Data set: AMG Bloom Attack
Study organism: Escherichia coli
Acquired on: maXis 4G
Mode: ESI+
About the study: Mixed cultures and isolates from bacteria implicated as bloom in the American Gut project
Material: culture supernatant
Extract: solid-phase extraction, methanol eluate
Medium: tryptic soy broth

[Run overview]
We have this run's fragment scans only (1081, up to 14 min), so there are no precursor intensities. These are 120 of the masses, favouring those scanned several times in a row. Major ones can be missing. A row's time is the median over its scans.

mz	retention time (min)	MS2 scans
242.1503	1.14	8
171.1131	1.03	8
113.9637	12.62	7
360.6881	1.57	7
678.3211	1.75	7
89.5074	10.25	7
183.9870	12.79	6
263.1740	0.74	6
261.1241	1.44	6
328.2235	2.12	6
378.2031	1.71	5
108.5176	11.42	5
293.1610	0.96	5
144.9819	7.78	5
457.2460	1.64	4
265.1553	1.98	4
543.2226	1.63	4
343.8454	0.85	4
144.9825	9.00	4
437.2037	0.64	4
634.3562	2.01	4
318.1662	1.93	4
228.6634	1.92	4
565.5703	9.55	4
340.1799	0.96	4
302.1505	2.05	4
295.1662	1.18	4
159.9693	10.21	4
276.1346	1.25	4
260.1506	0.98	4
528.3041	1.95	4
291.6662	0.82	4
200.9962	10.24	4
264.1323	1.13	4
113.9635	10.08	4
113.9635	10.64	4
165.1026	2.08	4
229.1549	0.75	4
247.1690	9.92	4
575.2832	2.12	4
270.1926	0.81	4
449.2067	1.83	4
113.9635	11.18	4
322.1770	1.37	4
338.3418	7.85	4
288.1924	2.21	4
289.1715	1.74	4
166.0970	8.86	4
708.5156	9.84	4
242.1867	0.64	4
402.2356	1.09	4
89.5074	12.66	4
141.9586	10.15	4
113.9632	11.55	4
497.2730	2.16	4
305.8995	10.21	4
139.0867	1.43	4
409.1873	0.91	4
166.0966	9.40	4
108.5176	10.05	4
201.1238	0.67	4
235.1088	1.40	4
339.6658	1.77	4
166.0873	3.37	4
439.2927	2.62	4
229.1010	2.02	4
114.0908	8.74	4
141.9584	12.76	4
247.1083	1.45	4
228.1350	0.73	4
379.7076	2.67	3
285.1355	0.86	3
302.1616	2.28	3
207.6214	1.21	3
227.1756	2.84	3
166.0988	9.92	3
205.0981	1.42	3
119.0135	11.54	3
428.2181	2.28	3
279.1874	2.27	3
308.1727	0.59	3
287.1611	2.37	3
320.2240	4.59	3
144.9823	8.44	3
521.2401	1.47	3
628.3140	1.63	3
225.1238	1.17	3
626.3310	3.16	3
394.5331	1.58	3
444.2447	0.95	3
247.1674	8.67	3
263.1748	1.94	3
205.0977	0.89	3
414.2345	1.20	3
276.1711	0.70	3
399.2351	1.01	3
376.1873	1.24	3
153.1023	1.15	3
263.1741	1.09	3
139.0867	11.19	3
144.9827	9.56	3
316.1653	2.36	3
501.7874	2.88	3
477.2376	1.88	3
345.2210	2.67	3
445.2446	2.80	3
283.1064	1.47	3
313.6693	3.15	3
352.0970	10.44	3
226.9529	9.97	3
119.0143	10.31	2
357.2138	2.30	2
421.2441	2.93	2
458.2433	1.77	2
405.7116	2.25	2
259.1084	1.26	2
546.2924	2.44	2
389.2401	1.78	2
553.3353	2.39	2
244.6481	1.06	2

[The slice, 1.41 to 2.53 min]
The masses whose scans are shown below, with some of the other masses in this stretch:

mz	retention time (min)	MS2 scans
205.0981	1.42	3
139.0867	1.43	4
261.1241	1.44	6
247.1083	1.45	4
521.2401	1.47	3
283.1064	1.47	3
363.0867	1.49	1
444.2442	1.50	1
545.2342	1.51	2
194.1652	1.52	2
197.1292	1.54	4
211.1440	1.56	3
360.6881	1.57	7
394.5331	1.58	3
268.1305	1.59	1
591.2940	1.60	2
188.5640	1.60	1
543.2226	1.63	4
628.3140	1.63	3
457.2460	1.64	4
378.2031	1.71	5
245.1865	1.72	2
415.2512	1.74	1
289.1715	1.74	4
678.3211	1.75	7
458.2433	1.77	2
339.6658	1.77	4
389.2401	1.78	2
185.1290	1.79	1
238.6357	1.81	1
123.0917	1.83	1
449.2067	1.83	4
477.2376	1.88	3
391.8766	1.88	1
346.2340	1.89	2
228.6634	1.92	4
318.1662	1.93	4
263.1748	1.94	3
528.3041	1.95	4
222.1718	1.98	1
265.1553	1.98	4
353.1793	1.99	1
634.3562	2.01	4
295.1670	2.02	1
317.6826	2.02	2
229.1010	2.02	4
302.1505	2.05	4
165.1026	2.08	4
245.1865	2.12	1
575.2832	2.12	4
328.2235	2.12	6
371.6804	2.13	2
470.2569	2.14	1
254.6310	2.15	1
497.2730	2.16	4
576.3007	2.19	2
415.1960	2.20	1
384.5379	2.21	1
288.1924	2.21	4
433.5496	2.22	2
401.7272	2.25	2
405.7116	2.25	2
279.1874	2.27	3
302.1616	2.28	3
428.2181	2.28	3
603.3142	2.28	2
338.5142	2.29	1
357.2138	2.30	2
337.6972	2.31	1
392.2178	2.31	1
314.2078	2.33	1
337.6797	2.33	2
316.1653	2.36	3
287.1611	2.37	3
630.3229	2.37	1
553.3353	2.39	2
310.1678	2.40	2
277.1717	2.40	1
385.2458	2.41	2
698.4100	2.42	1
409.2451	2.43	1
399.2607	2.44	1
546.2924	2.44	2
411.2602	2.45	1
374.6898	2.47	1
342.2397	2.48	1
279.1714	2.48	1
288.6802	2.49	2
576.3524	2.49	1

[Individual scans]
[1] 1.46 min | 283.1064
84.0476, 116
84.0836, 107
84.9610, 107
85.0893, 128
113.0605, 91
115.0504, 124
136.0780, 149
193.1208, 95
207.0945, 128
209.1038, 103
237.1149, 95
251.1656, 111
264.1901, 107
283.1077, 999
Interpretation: Best ion formula, uncertain: C14H16N2NaO3+. Another ion of the same compound would help confirm this.

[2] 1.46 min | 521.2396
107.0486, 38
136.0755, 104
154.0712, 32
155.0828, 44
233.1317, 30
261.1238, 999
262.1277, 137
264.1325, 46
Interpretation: The ion is C28H33N4O6+. (p = 1.00).
Peak assignments:
  261.1238 = C14H17N2O3+
  155.0828 = C7H11N2O2+
  136.0755 = C8H10NO+

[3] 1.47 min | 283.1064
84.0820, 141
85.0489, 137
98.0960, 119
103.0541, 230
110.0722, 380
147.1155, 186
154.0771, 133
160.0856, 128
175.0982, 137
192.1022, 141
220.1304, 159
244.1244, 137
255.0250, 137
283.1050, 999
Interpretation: [M+Na]+ of C14H16N2O3; probably cyclo(tyrosyl-prolyl), O=C1NC(Cc2ccc(O)cc2)C(=O)N2CCCC12 or a near isomer. (p = 0.87). Likely class: Carboxylic acids and derivatives. Another ion of the same compound would help confirm this.
Peak assignments:
  283.1050 = precursor
  192.1022 = C11H14NO2+ (loss of C3H2NNaO)
  103.0541 = C8H7+ (loss of C6H9N2NaO3)
  98.0960 = C6H12N+ (loss of C8H4NNaO3)
  84.0820 = C5H10N+ (loss of C9H6NNaO3)

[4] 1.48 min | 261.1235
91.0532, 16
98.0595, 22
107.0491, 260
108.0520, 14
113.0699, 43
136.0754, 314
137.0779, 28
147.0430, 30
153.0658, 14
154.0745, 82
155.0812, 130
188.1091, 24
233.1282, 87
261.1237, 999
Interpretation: Elutes with scan 3, and the two masses fit one molecule, C14H16N2O3, as [M+Na]+ there and [M+H]+ here. [M+H]+ of cyclo(tyrosyl-prolyl) (C14H16N2O3); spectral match. O=C1C(Cc2ccc(O)cc2)N=C(O)C2CCCN12.
Peak assignments:
  261.1237 = precursor
  233.1282 = C13H17N2O2+ (loss of CO)
  155.0812 = C7H11N2O2+ (loss of C7H6O)
  153.0658 = C7H9N2O2+ (loss of C7H8O)
  147.0430 = C9H7O2+ (loss of C5H10N2O)
  136.0754 = C8H10NO+ tyrosine immonium
  113.0699 = C5H9N2O+ (loss of C9H8O2)
  107.0491 = C7H7O+ hydroxybenzyl
  98.0595 = C5H8NO+ (loss of C9H9NO2)
  91.0532 = C7H7+ benzyl/tropylium

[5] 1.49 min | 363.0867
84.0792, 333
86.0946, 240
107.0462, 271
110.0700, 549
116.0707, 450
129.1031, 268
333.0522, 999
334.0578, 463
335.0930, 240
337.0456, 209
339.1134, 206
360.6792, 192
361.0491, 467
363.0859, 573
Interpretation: Precursor loses CO to 335.0930. By mass alone: 116.0707 C5H10NO2+, 86.0946 C5H12N+, 84.0792 C5H10N+. Possible markers: 86.0946 (leucine or isoleucine immonium), 84.0792 (lysine or pipecolate immonium). No formula scored well. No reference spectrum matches.

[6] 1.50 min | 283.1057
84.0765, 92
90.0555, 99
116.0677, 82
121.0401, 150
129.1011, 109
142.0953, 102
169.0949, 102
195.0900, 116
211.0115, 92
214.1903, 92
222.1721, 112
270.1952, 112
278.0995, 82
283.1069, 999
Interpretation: Best ion formula, uncertain: C14H16N2NaO3+. Another ion of the same compound would help confirm this.

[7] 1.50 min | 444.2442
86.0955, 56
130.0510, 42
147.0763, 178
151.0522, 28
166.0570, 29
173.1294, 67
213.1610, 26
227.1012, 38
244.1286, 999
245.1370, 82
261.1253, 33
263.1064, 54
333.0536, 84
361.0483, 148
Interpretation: Likely formula C19H33N5O7 ([M+H]+, ion C19H34N5O7+). (p = 0.92).
Peak assignments:
  245.1370 = C12H21O5+ (loss of C7H13N5O2)
  244.1286 = C10H18N3O4+
  173.1294 = C8H17N2O2+
  147.0763 = C5H11N2O3+
  130.0510 = C5H8NO3+
  86.0955 = C5H12N+
Chance of each structure for C19H33N5O7 [M+H]+:
  CCC(C)C(NC(=O)C(N)CO)C(=O)N1CCCC1C(=O)NC(CCC(N)=O)C(=O)O (in silico) (0.13)
  CC(C)CC(NC(=O)C(N)CO)C(=O)N1CCCC1C(=O)NC(CCC(N)=O)C(=O)O (in silico) (0.06)
  other (0.81)

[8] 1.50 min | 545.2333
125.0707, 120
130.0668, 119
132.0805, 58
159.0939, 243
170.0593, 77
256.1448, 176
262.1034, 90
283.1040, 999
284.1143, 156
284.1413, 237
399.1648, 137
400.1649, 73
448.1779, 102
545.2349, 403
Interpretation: Likely formula C25H32N6O8 ([M+H]+, ion C25H33N6O8+). (p = 0.96). Likely class: Polypeptides.
Peak assignments:
  545.2349 = precursor
  448.1779 = C20H26N5O7+ (loss of C5H7NO)
  400.1649 = C24H22N3O3+
  262.1034 = C9H16N3O6+
  256.1448 = C15H18N3O+
  170.0593 = C11H8NO+
  132.0805 = C9H10N+
  125.0707 = C6H9N2O+
Chance of each structure for C25H32N6O8 [M+H]+:
  NC(=O)CCC(NC(=O)C(CC(=O)O)NC(=O)C(Cc1c[nH]c2ccccc12)NC(=O)C1CCCN1)C(=O)O (in silico) (0.21)
  other (0.79)

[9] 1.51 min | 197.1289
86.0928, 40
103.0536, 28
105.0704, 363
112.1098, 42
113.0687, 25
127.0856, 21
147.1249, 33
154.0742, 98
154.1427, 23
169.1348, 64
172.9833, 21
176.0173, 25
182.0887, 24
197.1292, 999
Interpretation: Best ion formula, uncertain: C10H17N2O2+. (p = 0.60).
Peak assignments:
  197.1292 = precursor
  169.1348 = C9H17N2O+ (loss of CO)
  127.0856 = C6H11N2O+ (loss of C4H6O)
  105.0704 = C8H9+ (loss of C2H8N2O2)
  103.0536 = C8H7+

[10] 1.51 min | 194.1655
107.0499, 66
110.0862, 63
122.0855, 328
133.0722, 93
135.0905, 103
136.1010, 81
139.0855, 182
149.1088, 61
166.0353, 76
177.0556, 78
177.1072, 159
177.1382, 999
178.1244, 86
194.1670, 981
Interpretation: Precursor loses NH3 to 177.1382, C3H9N to 135.0905. No formula scored well. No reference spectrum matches.

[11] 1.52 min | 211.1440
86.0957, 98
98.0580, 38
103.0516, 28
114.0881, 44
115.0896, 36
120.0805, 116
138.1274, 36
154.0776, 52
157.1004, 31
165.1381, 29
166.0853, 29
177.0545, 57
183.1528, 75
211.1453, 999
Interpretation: [M+H]+ of C11H18N2O2; a weak lead is Cyclo(proline-leucine), CC(C)CC1NC(=O)C2CCCN2C1=O or something close to it.

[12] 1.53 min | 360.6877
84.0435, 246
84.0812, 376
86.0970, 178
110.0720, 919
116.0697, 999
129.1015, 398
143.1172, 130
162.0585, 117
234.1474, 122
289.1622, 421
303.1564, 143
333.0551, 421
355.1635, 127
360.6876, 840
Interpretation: By mass alone: 116.0697 C5H10NO2+, 86.0970 C5H12N+, 84.0812 C5H10N+. Possible markers: 86.0970 (leucine or isoleucine immonium), 84.0812 (lysine or pipecolate immonium). No formula scored well. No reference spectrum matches.

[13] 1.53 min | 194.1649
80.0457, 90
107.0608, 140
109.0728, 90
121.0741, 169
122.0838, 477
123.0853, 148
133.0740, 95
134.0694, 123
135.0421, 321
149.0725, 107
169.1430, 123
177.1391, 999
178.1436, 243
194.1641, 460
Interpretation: Likely formula C11H19N3 ([M+H]+, ion C11H20N3+). (p = 0.74).
Peak assignments:
  194.1641 = precursor
  177.1391 = C11H17N2+ (loss of NH3)
  121.0741 = C7H9N2+ (loss of C4H11N)
  107.0608 = C6H7N2+ (loss of C5H13N)
Chance of each structure for C11H19N3 [M+H]+:
  2-(5-aminopentyl)-5-methylpyridin-3-amine, Cc1cnc(CCCCCN)c(N)c1 (0.17)
  [2,4-dimethyl-6-(2-methylpropyl)pyrimidin-5-yl]methanamine, Cc1nc(C)c(CN)c(CC(C)C)n1 (0.04)
  other (0.79)

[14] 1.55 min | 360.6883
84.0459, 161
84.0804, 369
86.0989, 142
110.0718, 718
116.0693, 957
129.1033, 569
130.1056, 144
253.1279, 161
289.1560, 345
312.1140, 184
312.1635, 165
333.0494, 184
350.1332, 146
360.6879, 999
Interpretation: By mass alone: 129.1033 C6H13N2O+, 116.0693 C5H10NO2+, 84.0804 C5H10N+, 84.0459 C4H6NO+. Possible markers: 84.0804 (lysine or pipecolate immonium), 84.0459 (glutamate or glutamine fragment). No formula scored well. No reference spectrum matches.

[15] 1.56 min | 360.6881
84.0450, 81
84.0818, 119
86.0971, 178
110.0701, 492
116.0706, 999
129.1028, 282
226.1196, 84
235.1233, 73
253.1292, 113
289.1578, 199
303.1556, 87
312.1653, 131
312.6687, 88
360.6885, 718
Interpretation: By mass alone: 116.0706 C5H10NO2+, 86.0971 C5H12N+, 84.0818 C5H10N+, 84.0450 C4H6NO+. Possible markers: 86.0971 (leucine or isoleucine immonium). No formula scored well. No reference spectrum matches.

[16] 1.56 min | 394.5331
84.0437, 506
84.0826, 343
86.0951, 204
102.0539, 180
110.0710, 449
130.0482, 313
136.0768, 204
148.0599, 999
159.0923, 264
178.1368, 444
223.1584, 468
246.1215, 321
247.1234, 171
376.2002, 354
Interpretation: By mass alone: 102.0539 C4H8NO2+, 86.0951 C5H12N+. Possible markers: 86.0951 (leucine or isoleucine immonium). No formula scored well. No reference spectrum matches.

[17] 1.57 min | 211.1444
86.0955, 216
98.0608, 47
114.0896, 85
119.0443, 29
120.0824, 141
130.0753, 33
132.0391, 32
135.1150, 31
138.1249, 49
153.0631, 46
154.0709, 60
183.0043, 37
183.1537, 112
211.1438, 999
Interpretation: [M+H]+ of C11H18N2O2; a weak lead is Cyclo(proline-leucine), CC(C)CC1NC(=O)C2CCCN2C1=O or something close to it.

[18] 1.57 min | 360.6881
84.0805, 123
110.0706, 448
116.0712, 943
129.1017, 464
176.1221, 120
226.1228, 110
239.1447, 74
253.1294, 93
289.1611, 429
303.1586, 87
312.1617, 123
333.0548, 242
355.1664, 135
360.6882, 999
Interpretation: By mass alone: 116.0712 C5H10NO2+, 84.0805 C5H10N+. No formula scored well. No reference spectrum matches.

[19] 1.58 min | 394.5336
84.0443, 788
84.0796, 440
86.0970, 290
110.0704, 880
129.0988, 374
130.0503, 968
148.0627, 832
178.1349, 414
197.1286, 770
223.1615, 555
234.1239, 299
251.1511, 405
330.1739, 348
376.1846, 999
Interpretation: By mass alone: 86.0970 C5H12N+, 84.0796 C5H10N+. Possible markers: 86.0970 (leucine or isoleucine immonium), 84.0796 (lysine or pipecolate immonium). No formula scored well. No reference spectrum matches.

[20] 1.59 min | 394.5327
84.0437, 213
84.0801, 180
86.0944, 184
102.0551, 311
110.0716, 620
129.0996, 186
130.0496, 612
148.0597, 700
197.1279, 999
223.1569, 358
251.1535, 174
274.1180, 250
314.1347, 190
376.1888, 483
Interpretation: By mass alone: 102.0551 C4H8NO2+, 84.0801 C5H10N+. Possible markers: 84.0801 (lysine or pipecolate immonium). No formula scored well. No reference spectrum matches.

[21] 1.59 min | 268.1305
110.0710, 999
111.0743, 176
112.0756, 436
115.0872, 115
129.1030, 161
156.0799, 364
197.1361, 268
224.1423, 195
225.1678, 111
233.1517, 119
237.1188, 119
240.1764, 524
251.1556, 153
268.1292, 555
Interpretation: Likely formula C12H17N3O4 ([M+H]+, ion C12H18N3O4+). This scan alone may not settle the call. (p = 0.79).
Peak assignments:
  268.1292 = precursor
  156.0799 = C11H10N+
  129.1030 = C6H13N2O+ (loss of C6H5NO3)
  115.0872 = C5H11N2O+ (loss of C7H7NO3)
  112.0756 = C6H10NO+ (loss of C6H8N2O3)
  110.0710 = C5H8N3+ (loss of C7H10O4)

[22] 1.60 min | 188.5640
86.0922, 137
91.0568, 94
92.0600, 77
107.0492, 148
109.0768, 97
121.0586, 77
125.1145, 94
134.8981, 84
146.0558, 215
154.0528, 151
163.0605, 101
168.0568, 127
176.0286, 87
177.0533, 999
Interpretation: No formula scored well. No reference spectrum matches.

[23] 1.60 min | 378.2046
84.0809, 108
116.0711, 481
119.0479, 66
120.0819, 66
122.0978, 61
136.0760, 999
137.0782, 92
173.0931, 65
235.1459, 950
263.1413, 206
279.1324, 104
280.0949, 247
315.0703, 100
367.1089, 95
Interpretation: [M+H]+ of C19H27N3O5; a weak lead is Tyr-Val-Pro, CC(C)C(NC(=O)C(N)Cc1ccc(O)cc1)C(=O)N1CCCC1C(=O)O or something close to it. (p = 0.66).
Peak assignments:
  280.0949 = C12H14N3O5+ (loss of C7H14)
  279.1324 = C14H19N2O4+ (loss of C5H9NO)
  173.0931 = C7H13N2O3+
  136.0760 = C8H10NO+
  122.0978 = C8H12N+
  120.0819 = C8H10N+
  119.0479 = C8H7O+
  116.0711 = C5H10NO2+
  84.0809 = C5H10N+

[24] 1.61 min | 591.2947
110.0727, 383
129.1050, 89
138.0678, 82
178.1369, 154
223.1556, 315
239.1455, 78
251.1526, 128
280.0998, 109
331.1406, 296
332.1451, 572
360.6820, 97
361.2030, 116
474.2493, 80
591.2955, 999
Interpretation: No formula scored well. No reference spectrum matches.

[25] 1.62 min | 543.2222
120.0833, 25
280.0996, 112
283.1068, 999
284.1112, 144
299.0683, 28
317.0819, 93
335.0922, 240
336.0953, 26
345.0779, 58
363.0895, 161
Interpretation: The ion is C28H32N4NaO6+. (p = 0.98) Likely class: Carboxylic acids and derivatives.

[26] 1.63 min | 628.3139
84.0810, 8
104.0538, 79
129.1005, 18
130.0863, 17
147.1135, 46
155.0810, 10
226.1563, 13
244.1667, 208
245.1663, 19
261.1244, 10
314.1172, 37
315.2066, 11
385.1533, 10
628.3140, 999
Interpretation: Likely formula C27H45N7O8S ([M+H]+, ion C27H46N7O8S+). (p = 0.96).
Peak assignments:
  628.3140 = precursor
  385.1533 = C16H25N4O5S+
  155.0810 = C7H11N2O2+
  147.1135 = C6H15N2O2+
  130.0863 = C6H12NO2+
  104.0538 = C4H10NS+
Chance of each structure for C27H45N7O8S [M+H]+:
  CSCCC(NC(=O)C(C)NC(=O)C1CCC(=O)N1)C(=O)NC(C)C(=O)N1CCCC1C(=O)NC(CCCCN)C(=O)O (in silico) (0.20)
  other (0.80)

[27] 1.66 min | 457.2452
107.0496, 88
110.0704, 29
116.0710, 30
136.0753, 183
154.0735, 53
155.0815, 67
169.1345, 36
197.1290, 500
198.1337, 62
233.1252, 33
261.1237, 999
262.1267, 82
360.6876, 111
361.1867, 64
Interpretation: [M+H]+ of C24H32N4O5; a weak lead is Mabetailiamide, CC(C)C1NC(=O)C2CCCN2C(=O)C(Cc2ccc(O)cc2)NC(=O)C2CCCN2C1=O or something close to it. (p = 0.59).
Peak assignments:
  261.1237 = C14H17N2O3+ (loss of C10H16N2O2)
  197.1290 = C10H17N2O2+
  155.0815 = C7H11N2O2+
  136.0753 = C8H10NO+
  107.0496 = C7H7O+

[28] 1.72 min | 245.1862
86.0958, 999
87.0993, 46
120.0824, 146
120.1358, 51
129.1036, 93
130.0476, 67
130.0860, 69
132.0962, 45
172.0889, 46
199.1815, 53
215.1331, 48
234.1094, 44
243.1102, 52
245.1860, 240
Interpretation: Likely formula C12H24N2O3 ([M+H]+, ion C12H25N2O3+). (p = 0.94).
Peak assignments:
  245.1860 = precursor
  199.1815 = C11H23N2O+ (loss of CH2O2)
  130.0860 = C6H12NO2+ (loss of C6H13NO)
  129.1036 = C6H13N2O+ (loss of C6H12O2)
  86.0958 = C5H12N+ (loss of C7H13NO3)
Chance of each structure for C12H24N2O3 [M+H]+:
  Leucylleucine, CC(C)CC(N)C(=O)NC(CC(C)C)C(=O)O (0.25)
  H-Leu-Ile-OH, CCC(C)C(NC(=O)C(N)CC(C)C)C(=O)O (0.06)
  other (0.69)

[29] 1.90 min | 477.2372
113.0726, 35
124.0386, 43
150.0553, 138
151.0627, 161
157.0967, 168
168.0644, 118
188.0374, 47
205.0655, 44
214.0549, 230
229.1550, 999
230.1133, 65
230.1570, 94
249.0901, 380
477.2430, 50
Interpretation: The ion is C20H37N4O7S+. (p = 0.95).
Peak assignments:
  230.1133 = C9H16N3O4+
  229.1550 = C11H21N2O3+
  188.0374 = C7H10NO3S+
  168.0644 = C8H10NO3+
  157.0967 = C7H13N2O2+
  150.0553 = C8H8NO2+
  124.0386 = C6H6NO2+

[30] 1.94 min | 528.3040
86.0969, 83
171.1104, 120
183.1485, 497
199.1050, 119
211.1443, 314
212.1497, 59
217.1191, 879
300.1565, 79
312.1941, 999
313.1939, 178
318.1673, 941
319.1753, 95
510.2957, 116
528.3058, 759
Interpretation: Likely formula C24H41N5O8 ([M+H]+, ion C24H42N5O8+). (p = 0.97).
Peak assignments:
  528.3058 = precursor
  510.2957 = C24H40N5O7+ (loss of H2O)
  313.1939 = C12H29N2O7+
  312.1941 = C15H26N3O4+
  300.1565 = C13H22N3O5+
  217.1191 = C9H17N2O4+
  211.1443 = C11H19N2O2+
  199.1050 = C4H15N4O5+
  183.1485 = C10H19N2O+
  86.0969 = C5H12N+
Chance of each structure for C24H41N5O8 [M+H]+:
  CCC(C)C(NC(=O)C1CCCN1)C(=O)NC(C(=O)N1CCCC1C(=O)NC(C(=O)O)C(C)O)C(C)O (in silico) (0.08)
  CC(C)CC(NC(=O)C1CCCN1)C(=O)NC(C(=O)N1CCCC1C(=O)NC(C(=O)O)C(C)O)C(C)O (in silico) (0.05)
  other (0.87)

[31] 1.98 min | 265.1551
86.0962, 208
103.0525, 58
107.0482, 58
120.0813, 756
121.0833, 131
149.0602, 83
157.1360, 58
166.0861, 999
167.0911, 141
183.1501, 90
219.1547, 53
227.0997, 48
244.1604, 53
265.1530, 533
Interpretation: Likely formula C14H20N2O3 ([M+H]+, ion C14H21N2O3+). (p = 0.95).
Peak assignments:
  265.1530 = precursor
  183.1501 = C10H19N2O+ (loss of C4H2O2)
  166.0861 = C9H12NO2+ (loss of C5H9NO)
  149.0602 = C9H9O2+ (loss of C5H12N2O)
  120.0813 = C8H10N+ (loss of C6H11NO3)
  107.0482 = C7H7O+ (loss of C7H14N2O2)
  103.0525 = C8H7+ (loss of C6H14N2O3)
  86.0962 = C5H12N+ (loss of C9H9NO3)

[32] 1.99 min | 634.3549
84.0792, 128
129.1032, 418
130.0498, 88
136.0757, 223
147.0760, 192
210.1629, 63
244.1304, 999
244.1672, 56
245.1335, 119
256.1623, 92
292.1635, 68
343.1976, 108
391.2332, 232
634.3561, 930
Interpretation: Likely formula C30H47N7O8 ([M+H]+, ion C30H48N7O8+). (p = 0.97).
Peak assignments:
  634.3561 = precursor
  147.0760 = C5H11N2O3+
  136.0757 = C8H10NO+
  130.0498 = C5H8NO3+
  129.1032 = C6H13N2O+
  84.0792 = C5H10N+
Chance of each structure for C30H47N7O8 [M+H]+:
  CC(C)C(NC(=O)C(CCCCN)NC(=O)C(N)Cc1ccc(O)cc1)C(=O)N1CCCC1C(=O)NC(CCC(N)=O)C(=O)O (in silico) (0.21)
  CC(C)C(NC(=O)C(Cc1ccc(O)cc1)NC(=O)C(N)CCCCN)C(=O)N1CCCC1C(=O)NC(CCC(N)=O)C(=O)O (in silico) (0.04)
  other (0.75)

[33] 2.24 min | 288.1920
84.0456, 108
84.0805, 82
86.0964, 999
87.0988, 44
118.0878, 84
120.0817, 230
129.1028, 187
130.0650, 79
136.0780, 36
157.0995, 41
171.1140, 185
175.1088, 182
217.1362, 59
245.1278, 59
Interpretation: Likely formula C13H25N3O4 ([M+H]+, ion C13H26N3O4+). (p = 0.96).
Peak assignments:
  175.1088 = C7H15N2O3+ (loss of C6H11NO)
  171.1140 = C8H15N2O2+ (loss of C5H11NO2)
  157.0995 = C12H13+
  130.0650 = C9H8N+
  129.1028 = C6H13N2O+ (loss of C7H13NO3)
  120.0817 = C8H10N+
  86.0964 = C5H12N+
  84.0805 = C5H10N+
  84.0456 = C4H6NO+
Chance of each structure for C13H25N3O4 [M+H]+:
  Leu-Gly-Val, CC(C)CC(N)C(=O)NCC(=O)NC(C(=O)O)C(C)C (0.28)
  Ile-Gly-Val, CCC(C)C(N)C(=O)NCC(=O)NC(C(=O)O)C(C)C (0.17)
  other (0.55)

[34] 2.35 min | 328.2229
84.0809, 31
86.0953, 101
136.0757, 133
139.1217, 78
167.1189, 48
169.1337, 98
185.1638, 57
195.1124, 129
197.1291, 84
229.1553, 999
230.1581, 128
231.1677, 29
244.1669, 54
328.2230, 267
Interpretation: Likely formula C16H29N3O4 ([M+H]+, ion C16H30N3O4+). (p = 0.97).
Peak assignments:
  328.2230 = precursor
  229.1553 = C11H21N2O3+ (loss of C5H9NO)
  197.1291 = C10H17N2O2+ (loss of C6H13NO2)
  195.1124 = C10H15N2O2+ (loss of C6H15NO2)
  185.1638 = C10H21N2O+ (loss of C6H9NO3)
  169.1337 = C9H17N2O+ (loss of C7H13NO3)
  167.1189 = C9H15N2O+ (loss of C7H15NO3)
  139.1217 = C8H15N2+ (loss of C8H15NO4)
  136.0757 = C8H10NO+ (loss of C8H20N2O3)
  86.0953 = C5H12N+
Chance of each structure for C16H29N3O4 [M+H]+:
  Diprotin B, CC(C)CC(NC(=O)C1CCCN1C(=O)C(N)C(C)C)C(=O)O (0.44)
  CCC(C)C(NC(=O)C1CCCN1C(=O)C(N)C(C)C)C(=O)O (0.30)
  other (0.26)

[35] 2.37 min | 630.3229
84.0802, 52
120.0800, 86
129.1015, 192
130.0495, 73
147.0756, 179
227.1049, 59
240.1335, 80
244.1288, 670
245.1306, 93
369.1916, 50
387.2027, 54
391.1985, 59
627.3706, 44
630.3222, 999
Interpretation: Likely formula C30H43N7O8 ([M+H]+, ion C30H44N7O8+). (p = 0.94).
Peak assignments:
  630.3222 = precursor
  240.1335 = C11H18N3O3+
  147.0756 = C5H11N2O3+
  130.0495 = C5H8NO3+
  129.1015 = C6H13N2O+
  120.0800 = C8H10N+
  84.0802 = C5H10N+
Chance of each structure for C30H43N7O8 [M+H]+:
  NCCCCC(NC(=O)C1CCC(=O)N1)C(=O)NC(Cc1ccccc1)C(=O)N1CCCC1C(=O)NC(CCC(N)=O)C(=O)O (in silico) (0.23)
  other (0.77)

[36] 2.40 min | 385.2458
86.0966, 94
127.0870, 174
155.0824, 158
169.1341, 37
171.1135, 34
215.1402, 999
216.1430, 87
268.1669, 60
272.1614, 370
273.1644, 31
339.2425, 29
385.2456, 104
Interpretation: Likely formula C18H32N4O5 ([M+H]+, ion C18H33N4O5+). (p = 0.99).
Peak assignments:
  385.2456 = precursor
  268.1669 = C13H22N3O3+ (loss of C5H11NO2)
  215.1402 = C10H19N2O3+ (loss of C8H14N2O2)
  155.0824 = C7H11N2O2+
  127.0870 = C6H11N2O+
  86.0966 = C5H12N+
Chance of each structure for C18H32N4O5 [M+H]+:
  CCC(C)C(N)C(=O)NCC(=O)N1CCCC1C(=O)NC(C(=O)O)C(C)C (in silico) (0.11)
  CC(C)CC(N)C(=O)NCC(=O)N1CCCC1C(=O)NC(C(=O)O)C(C)C (in silico) (0.11)
  other (0.78)

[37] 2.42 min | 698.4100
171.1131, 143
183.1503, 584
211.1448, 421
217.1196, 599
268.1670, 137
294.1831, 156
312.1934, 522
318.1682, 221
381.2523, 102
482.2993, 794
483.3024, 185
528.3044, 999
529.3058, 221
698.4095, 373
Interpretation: Likely formula C32H55N7O10 ([M+H]+, ion C32H56N7O10+). (p = 0.98). Likely class: Polypeptides.
Peak assignments:
  698.4095 = precursor
  211.1448 = C11H19N2O2+
  183.1503 = C10H19N2O+
  171.1131 = C8H15N2O2+

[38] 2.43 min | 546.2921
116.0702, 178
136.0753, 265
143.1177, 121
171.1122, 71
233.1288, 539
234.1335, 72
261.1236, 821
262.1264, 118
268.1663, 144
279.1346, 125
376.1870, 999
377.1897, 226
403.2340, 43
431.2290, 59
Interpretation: Likely formula C27H39N5O7 ([M+H]+, ion C27H40N5O7+). (p = 1.00).
Peak assignments:
  431.2290 = C22H31N4O5+ (loss of C5H9NO2)
  261.1236 = C14H17N2O3+
  233.1288 = C13H17N2O2+
  171.1122 = C8H15N2O2+
  143.1177 = C7H15N2O+
  136.0753 = C8H10NO+
  116.0702 = C5H10NO2+
Chance of each structure for C27H39N5O7 [M+H]+:
  CC(N)C(=O)NC(C(=O)N1CCCC1C(=O)NC(Cc1ccc(O)cc1)C(=O)N1CCCC1C(=O)O)C(C)C (0.09)
  CCC(C)C(NC(=O)CN)C(=O)N1CCCC1C(=O)NC(Cc1ccc(O)cc1)C(=O)N1CCCC1C(=O)O (in silico) (0.03)
  other (0.88)

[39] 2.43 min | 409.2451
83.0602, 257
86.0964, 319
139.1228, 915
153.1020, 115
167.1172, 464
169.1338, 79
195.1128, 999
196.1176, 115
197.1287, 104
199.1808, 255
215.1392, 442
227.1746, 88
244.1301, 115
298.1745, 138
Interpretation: Likely formula C20H32N4O5 ([M+H]+, ion C20H33N4O5+). (p = 0.96).
Peak assignments:
  298.1745 = C14H24N3O4+ (loss of C6H9NO)
  227.1746 = C12H23N2O2+ (loss of C8H10N2O3)
  215.1392 = C10H19N2O3+ (loss of C10H14N2O2)
  199.1808 = C11H23N2O+
  197.1287 = C10H17N2O2+
  195.1128 = C10H15N2O2+
  169.1338 = C9H17N2O+
  167.1172 = C9H15N2O+
  153.1020 = C8H13N2O+
  139.1228 = C8H15N2+
  86.0964 = C5H12N+
  83.0602 = C4H7N2+
Chance of each structure for C20H32N4O5 [M+H]+:
  CC(C)C(NC(=O)C1CCCN1C(=O)C1CCCN1C(=O)C1CCCN1)C(=O)O (in silico) (0.07)
  CC(C)C(NC(=O)C1CCCN1C(=O)C1CCCN1)C(=O)N1CCCC1C(=O)O (in silico) (0.05)
  other (0.88)

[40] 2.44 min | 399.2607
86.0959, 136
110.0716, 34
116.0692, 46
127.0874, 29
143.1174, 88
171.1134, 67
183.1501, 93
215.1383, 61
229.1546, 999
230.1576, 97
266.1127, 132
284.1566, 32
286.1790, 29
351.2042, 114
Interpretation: Likely formula C19H34N4O5 ([M+H]+, ion C19H35N4O5+). (p = 0.98).
Peak assignments:
  351.2042 = C17H27N4O4+
  229.1546 = C11H21N2O3+ (loss of C8H14N2O2)
  215.1383 = C10H19N2O3+ (loss of C9H16N2O2)
  183.1501 = C10H19N2O+
  171.1134 = C8H15N2O2+
  143.1174 = C7H15N2O+
  86.0959 = C5H12N+
Chance of each structure for C19H34N4O5 [M+H]+:
  CCC(C)C(NC(=O)C1CCCN1C(=O)C(NC(=O)C(C)N)C(C)C)C(=O)O (0.10)
  other (0.90)

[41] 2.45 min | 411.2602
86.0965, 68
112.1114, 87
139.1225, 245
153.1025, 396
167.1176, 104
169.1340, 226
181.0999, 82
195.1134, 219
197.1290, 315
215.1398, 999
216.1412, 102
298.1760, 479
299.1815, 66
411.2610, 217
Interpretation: Likely formula C20H34N4O5 ([M+H]+, ion C20H35N4O5+). (p = 0.93).
Peak assignments:
  411.2610 = precursor
  298.1760 = C14H24N3O4+ (loss of C6H11NO)
  215.1398 = C10H19N2O3+ (loss of C10H16N2O2)
  197.1290 = C10H17N2O2+
  195.1134 = C10H15N2O2+
  181.0999 = C14H13+
  169.1340 = C9H17N2O+
  167.1176 = C9H15N2O+
  153.1025 = C8H13N2O+
  139.1225 = C8H15N2+
  112.1114 = C7H14N+
  86.0965 = C5H12N+

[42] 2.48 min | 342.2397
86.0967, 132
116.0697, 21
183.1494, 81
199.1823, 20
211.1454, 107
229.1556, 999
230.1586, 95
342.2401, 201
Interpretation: [M+H]+ of C17H31N3O4: diprotin A, CCC(C)C(N)C(=O)N1CCCC1C(=O)NC(C(=O)O)C(C)CC, or an isomer much like it. (p = 0.98).
Peak assignments:
  342.2401 = precursor
  229.1556 = C11H21N2O3+ (loss of C6H11NO)
  211.1454 = C11H19N2O2+ (loss of C6H13NO2)
  183.1494 = C10H19N2O+ (loss of C7H13NO3)
  86.0967 = C5H12N+
Chance of each structure for C17H31N3O4 [M+H]+:
  diprotin A, CCC(C)C(N)C(=O)N1CCCC1C(=O)NC(C(=O)O)C(C)CC (0.20)
  Leu-Pro-Ile, CCC(C)C(NC(=O)C1CCCN1C(=O)C(N)CC(C)C)C(=O)O (0.07)
  Ile-Pro-Leu, CCC(C)C(N)C(=O)N1CCCC1C(=O)NC(CC(C)C)C(=O)O (0.06)
  Leu-Pro-Leu, CC(C)CC(N)C(=O)N1CCCC1C(=O)NC(CC(C)C)C(=O)O (0.05)
  other (0.62)

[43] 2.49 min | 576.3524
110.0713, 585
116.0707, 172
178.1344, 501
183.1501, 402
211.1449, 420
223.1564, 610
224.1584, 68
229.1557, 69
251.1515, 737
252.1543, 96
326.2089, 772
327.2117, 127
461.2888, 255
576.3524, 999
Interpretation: Likely formula C28H45N7O6 ([M+H]+, ion C28H46N7O6+). (p = 1.00). Likely class: Polypeptides.
Peak assignments:
  576.3524 = precursor
  229.1557 = C11H21N2O3+
  211.1449 = C11H19N2O2+
  183.1501 = C10H19N2O+
  178.1344 = C10H16N3+
  116.0707 = C5H10NO2+
  110.0713 = C5H8N3+
Chance of each structure for C28H45N7O6 [M+H]+:
  CC(C)CC(NC(=O)C1CCCN1C(=O)C(CC(C)C)NC(=O)C(N)Cc1cnc[nH]1)C(=O)N1CCCC1C(=O)O (0.13)
  CCC(C)C(NC(=O)C1CCCN1C(=O)C(NC(=O)C(N)Cc1cnc[nH]1)C(C)CC)C(=O)N1CCCC1C(=O)O (in silico) (0.04)
  CCC(C)C(NC(=O)C(N)Cc1cnc[nH]1)C(=O)N1CCCC1C(=O)NC(CC(C)C)C(=O)N1CCCC1C(=O)O (in silico) (0.03)
  other (0.80)

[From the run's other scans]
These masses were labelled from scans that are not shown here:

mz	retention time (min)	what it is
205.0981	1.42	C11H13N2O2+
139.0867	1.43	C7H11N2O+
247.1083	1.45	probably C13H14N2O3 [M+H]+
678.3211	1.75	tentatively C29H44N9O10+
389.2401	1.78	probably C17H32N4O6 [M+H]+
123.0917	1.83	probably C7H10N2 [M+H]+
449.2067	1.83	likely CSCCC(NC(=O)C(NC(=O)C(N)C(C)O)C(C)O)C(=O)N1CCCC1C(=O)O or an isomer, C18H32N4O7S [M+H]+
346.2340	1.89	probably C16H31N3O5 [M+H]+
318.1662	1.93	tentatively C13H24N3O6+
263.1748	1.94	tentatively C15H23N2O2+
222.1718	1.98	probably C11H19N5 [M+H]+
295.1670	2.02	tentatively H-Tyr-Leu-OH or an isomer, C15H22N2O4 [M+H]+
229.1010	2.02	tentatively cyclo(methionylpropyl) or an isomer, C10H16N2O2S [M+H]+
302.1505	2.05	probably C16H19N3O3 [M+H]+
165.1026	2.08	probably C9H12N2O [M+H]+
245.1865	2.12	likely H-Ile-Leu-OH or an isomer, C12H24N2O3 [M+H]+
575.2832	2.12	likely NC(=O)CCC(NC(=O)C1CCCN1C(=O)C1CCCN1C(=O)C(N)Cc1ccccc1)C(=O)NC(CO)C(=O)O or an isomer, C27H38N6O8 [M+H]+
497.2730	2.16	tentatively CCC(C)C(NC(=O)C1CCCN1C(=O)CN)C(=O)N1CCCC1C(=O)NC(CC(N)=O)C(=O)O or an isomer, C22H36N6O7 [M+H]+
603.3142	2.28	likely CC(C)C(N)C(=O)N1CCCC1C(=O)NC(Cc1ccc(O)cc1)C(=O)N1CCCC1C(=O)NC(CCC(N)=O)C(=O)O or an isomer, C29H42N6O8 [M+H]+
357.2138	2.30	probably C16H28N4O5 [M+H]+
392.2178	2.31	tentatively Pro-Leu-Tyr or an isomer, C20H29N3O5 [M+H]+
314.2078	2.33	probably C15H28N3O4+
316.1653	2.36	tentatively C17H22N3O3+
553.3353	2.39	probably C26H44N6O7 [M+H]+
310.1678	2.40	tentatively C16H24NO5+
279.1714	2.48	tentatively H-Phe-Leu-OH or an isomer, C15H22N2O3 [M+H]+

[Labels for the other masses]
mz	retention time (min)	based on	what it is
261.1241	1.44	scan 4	putatively cyclo(tyrosyl-prolyl), C14H16N2O3 [M+H]+
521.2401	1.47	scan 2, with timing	probably [2M+H]+ of the molecule that gives 261.1241 (putatively cyclo(tyrosyl-prolyl))
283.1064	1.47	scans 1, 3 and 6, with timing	probably [M+Na]+ of the molecule that gives 261.1241 (putatively cyclo(tyrosyl-prolyl))
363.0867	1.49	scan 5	unknown
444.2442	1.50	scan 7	probably C19H33N5O7 [M+H]+
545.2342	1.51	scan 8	probably C25H32N6O8 [M+H]+
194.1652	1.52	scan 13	probably C11H19N3 [M+H]+
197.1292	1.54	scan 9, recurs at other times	tentatively C10H17N2O2+ (perhaps background, or a peak's tail)
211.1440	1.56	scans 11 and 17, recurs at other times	tentatively Cyclo(proline-leucine) or an isomer, C11H18N2O2 [M+H]+ (perhaps background, or a peak's tail)
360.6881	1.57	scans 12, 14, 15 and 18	unknown
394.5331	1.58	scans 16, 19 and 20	unknown
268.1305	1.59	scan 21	probably C12H17N3O4 [M+H]+
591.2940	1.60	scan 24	unknown
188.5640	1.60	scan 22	unknown
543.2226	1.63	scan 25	C28H32N4NaO6+
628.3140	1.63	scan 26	probably C27H45N7O8S [M+H]+
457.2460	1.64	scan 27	tentatively Mabetailiamide or an isomer, C24H32N4O5 [M+H]+
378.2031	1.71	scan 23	tentatively Tyr-Val-Pro or an isomer, C19H27N3O5 [M+H]+
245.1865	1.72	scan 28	probably C12H24N2O3 [M+H]+
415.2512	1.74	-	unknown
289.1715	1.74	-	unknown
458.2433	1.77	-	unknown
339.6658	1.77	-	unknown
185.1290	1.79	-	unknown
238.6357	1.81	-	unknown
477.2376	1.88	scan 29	C20H37N4O7S+
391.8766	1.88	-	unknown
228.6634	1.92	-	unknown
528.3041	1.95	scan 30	probably C24H41N5O8 [M+H]+
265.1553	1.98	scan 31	probably C14H20N2O3 [M+H]+
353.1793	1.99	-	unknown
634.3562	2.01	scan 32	probably C30H47N7O8 [M+H]+
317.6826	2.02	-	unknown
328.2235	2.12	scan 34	probably C16H29N3O4 [M+H]+
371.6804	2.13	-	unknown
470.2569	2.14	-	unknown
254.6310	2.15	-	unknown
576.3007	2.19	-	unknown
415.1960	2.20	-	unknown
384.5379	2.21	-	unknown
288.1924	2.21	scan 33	probably C13H25N3O4 [M+H]+
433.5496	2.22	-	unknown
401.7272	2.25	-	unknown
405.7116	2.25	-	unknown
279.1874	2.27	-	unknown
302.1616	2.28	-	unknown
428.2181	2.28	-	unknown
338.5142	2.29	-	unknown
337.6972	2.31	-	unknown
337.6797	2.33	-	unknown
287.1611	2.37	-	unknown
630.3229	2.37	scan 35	probably C30H43N7O8 [M+H]+
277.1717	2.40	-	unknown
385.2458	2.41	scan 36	probably C18H32N4O5 [M+H]+
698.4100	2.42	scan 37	probably C32H55N7O10 [M+H]+
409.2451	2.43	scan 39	probably C20H32N4O5 [M+H]+
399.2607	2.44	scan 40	probably C19H34N4O5 [M+H]+
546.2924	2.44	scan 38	probably C27H39N5O7 [M+H]+
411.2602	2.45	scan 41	probably C20H34N4O5 [M+H]+
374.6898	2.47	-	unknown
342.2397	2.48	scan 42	diprotin A or an isomer, C17H31N3O4 [M+H]+
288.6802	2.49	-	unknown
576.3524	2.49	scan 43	probably C28H45N7O6 [M+H]+

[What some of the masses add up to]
- At 1.44 min, 3 masses probably come from one molecule, putatively cyclo(tyrosyl-prolyl) (C14H16N2O3): 261.1241 [M+H]+, 283.1064 [M+Na]+ and 521.2401 [2M+H]+.